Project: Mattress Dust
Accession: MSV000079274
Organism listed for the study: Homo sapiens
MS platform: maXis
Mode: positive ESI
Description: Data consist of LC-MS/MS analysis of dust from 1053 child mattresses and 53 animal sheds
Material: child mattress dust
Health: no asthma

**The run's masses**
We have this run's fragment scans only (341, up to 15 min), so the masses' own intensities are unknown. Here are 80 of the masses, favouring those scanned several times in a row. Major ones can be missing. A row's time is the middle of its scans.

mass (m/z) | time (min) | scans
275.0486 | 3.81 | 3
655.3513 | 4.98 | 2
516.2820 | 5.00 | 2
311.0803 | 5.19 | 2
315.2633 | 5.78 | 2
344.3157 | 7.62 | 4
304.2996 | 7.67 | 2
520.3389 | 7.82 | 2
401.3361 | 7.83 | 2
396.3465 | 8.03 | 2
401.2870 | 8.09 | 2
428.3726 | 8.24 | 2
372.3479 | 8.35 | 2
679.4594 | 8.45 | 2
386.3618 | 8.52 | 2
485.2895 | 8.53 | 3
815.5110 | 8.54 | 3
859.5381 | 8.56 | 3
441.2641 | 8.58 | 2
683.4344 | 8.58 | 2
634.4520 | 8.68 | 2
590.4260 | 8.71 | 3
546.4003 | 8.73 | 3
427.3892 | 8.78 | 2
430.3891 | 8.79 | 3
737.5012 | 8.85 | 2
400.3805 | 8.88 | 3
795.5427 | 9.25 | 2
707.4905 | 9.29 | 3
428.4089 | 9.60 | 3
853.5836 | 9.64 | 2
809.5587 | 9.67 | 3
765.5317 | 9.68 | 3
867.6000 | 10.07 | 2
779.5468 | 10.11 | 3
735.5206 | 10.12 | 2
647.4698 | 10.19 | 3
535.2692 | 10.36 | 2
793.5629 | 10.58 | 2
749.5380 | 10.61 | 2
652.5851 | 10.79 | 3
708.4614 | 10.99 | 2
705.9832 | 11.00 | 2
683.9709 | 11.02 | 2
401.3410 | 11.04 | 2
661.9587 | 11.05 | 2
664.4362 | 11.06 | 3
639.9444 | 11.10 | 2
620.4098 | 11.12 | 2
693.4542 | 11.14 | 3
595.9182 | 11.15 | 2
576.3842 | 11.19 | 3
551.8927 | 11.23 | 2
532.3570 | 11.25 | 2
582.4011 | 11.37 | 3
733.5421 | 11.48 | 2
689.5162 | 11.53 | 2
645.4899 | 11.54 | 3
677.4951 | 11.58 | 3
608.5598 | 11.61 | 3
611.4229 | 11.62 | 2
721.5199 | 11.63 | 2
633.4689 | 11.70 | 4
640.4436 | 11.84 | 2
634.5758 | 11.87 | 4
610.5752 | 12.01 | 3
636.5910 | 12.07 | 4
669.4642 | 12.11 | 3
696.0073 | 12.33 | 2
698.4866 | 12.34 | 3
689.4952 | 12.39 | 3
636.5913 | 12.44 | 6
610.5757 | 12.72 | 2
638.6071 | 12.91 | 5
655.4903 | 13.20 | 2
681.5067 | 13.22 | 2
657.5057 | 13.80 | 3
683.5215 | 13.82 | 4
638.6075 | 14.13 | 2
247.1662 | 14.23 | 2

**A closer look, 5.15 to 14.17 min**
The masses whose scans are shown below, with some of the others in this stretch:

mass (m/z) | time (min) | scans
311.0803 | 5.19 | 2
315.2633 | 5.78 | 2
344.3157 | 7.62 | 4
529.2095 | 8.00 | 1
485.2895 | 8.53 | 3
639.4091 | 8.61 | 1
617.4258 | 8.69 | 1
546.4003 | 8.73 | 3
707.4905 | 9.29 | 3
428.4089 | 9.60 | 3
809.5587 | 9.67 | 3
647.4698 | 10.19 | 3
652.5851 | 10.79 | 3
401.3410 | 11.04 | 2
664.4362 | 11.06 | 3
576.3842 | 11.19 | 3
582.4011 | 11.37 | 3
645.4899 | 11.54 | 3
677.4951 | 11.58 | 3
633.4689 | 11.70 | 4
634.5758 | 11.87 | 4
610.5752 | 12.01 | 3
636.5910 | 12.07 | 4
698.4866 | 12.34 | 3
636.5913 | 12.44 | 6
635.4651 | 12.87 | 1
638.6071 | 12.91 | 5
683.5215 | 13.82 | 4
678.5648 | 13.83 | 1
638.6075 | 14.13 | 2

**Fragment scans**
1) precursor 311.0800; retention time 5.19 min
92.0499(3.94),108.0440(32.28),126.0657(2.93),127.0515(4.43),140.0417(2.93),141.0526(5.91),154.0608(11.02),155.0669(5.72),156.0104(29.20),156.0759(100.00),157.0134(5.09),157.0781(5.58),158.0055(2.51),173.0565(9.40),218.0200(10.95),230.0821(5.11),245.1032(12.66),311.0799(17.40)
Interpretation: [M+H]+ of C12H14N4O4S: Sulfadimethoxine, COc1cc(NS(=O)(=O)c2ccc(N)cc2)nc(OC)n1, or an isomer much like it. Class: Benzene and substituted derivatives.
Chance of each structure for C12H14N4O4S [M+H]+: Sulfadimethoxine, COc1cc(NS(=O)(=O)c2ccc(N)cc2)nc(OC)n1 (43%); sulphamoprine, COc1cc(OC)nc(NS(=O)(=O)c2ccc(N)cc2)n1 (9%); Sulfadoxine, COc1ncnc(NS(=O)(=O)c2ccc(N)cc2)c1OC (5%); not listed (43%)

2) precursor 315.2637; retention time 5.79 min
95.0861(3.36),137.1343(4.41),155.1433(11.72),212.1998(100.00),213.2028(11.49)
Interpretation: The ion is C17H35N2O3+.
Chance of each structure for C17H34N2O3 [M+H]+: 2-[3-(decanoylamino)propyl-dimethylazaniumyl]acetate, CCCCCCCCCC(=O)NCCC[N+](C)(C)CC(=O)[O-] (33%); not listed (67%)

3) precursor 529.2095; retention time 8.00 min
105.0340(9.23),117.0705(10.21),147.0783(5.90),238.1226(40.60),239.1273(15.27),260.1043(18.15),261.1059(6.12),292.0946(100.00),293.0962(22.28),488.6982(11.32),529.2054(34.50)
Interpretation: [M+Na]+ of C32H30N2O4: Asperphenamate, O=C(NC(COC(=O)C(Cc1ccccc1)NC(=O)c1ccccc1)Cc1ccccc1)c1ccccc1.
Chance of each structure for C32H30N2O4 [M+Na]+: Asperphenamate, O=C(NC(COC(=O)C(Cc1ccccc1)NC(=O)c1ccccc1)Cc1ccccc1)c1ccccc1 (97%); not listed (3%)

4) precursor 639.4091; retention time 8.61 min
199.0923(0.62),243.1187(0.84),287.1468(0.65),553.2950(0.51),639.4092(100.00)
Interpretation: [M+Na]+ of C33H60O10: Nonoxynol-9, CCCCCCCCCc1ccc(OCCOCCOCCOCCOCCOCCOCCOCCOCCO)cc1, or an isomer much like it. Class: Phenol ethers. This ion alone may not settle the call.

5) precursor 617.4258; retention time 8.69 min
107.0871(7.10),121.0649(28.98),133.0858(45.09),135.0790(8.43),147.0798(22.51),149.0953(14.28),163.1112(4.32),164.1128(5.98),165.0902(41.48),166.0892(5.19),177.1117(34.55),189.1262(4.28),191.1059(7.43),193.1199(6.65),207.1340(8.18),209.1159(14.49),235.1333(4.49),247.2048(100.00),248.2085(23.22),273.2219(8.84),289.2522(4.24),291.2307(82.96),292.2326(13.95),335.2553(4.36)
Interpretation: Appears at about the same time as scan 4, and together they fit one molecule, C33H60O10, as [M+Na]+ there and [M+H]+ here. Formula C33H60O10, ion [M+H]+. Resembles Nonoxynol-9 (CCCCCCCCCc1ccc(OCCOCCOCCOCCOCCOCCOCCOCCOCCO)cc1) but not peak for peak; possibly an isomer.

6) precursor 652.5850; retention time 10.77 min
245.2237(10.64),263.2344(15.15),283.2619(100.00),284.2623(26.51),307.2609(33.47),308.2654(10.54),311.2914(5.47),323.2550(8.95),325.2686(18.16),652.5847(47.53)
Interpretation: Ion C40H78NO5+, likely [M+NH4]+ of C40H74O5; structure open.
Chance of each structure for C40H74O5 [M+NH4]+: CCCCCC=CCC=CCCCCCCCC(=O)OCCOCCOC(=O)CCCCCCCCCCCCCCCCC (in silico) (16%); not listed (84%)

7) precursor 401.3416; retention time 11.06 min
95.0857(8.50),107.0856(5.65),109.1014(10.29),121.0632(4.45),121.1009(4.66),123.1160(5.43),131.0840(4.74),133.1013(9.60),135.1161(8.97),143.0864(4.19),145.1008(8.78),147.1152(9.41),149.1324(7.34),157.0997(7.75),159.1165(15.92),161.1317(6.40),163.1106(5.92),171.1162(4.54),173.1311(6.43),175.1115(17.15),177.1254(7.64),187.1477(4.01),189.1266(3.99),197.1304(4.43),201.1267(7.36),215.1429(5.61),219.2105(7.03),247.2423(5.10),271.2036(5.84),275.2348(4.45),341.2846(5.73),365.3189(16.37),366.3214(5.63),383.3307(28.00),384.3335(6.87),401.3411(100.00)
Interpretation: C27H44O2, [M+H]+: 7-Oxocholesterol or an isomer (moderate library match). CC(C)CCCC(C)C1CCC2C3C(=O)C=C4CC(O)CCC4(C)C3CCC12C

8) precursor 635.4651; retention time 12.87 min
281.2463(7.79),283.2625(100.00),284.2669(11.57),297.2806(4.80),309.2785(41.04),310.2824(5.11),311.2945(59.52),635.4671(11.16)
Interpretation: Tentative composition C34H67O10+.
Chance of each structure for C34H66O10 [M+H]+: CCCCCCCCC=CCCCCCCCC(=O)OCCOCCOCCOCCOCCOCCOCCOCCO (12%); not listed (88%)

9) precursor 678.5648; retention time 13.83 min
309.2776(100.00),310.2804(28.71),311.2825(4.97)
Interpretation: Tentative composition C41H76NO6+.

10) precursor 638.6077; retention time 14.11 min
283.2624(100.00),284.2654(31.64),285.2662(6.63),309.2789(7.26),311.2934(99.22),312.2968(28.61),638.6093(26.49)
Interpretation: Tentative composition C40H80NO4+.

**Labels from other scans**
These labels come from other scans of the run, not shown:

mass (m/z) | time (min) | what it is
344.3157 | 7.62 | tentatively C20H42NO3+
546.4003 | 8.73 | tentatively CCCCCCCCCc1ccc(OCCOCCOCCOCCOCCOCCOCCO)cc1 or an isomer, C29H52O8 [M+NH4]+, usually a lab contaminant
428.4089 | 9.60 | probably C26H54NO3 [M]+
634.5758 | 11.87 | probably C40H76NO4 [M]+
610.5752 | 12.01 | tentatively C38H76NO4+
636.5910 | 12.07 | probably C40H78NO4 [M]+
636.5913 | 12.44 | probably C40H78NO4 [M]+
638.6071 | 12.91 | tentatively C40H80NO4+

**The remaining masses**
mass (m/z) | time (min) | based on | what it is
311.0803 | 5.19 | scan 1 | Sulfadimethoxine or an isomer, C12H14N4O4S [M+H]+, often an added standard
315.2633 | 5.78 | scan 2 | C17H35N2O3+
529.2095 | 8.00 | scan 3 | Asperphenamate, C32H30N2O4 [M+Na]+
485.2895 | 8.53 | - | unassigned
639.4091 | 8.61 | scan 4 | likely Nonoxynol-9 or an isomer, C33H60O10 [M+Na]+, usually a lab contaminant
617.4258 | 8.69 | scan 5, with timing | probably [M+H]+ of the molecule that gives 639.4091 (likely Nonoxynol-9 or an isomer), usually a lab contaminant
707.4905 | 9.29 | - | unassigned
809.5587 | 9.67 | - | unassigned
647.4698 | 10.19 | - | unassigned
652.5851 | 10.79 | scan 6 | probably C40H74O5 [M+NH4]+
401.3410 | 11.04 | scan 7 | tentatively 7-Oxocholesterol or an isomer, C27H44O2 [M+H]+
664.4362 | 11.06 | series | probably a PEG-type polymer or detergent, one of a series 44.026 Da apart in neutral mass
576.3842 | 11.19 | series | probably a PEG-type polymer or detergent, one of a series 44.026 Da apart in neutral mass
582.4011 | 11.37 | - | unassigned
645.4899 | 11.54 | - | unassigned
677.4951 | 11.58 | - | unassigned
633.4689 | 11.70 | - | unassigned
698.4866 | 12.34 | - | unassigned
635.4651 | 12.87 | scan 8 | tentatively C34H67O10+
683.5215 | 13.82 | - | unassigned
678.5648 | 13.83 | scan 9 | tentatively C41H76NO6+
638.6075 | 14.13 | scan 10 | tentatively C40H80NO4+

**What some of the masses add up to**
- At 8.61 min, 2 masses probably come from one molecule, likely Nonoxynol-9 or an isomer (C33H60O10), usually a lab contaminant: 639.4091 [M+Na]+ and 617.4258 [M+H]+.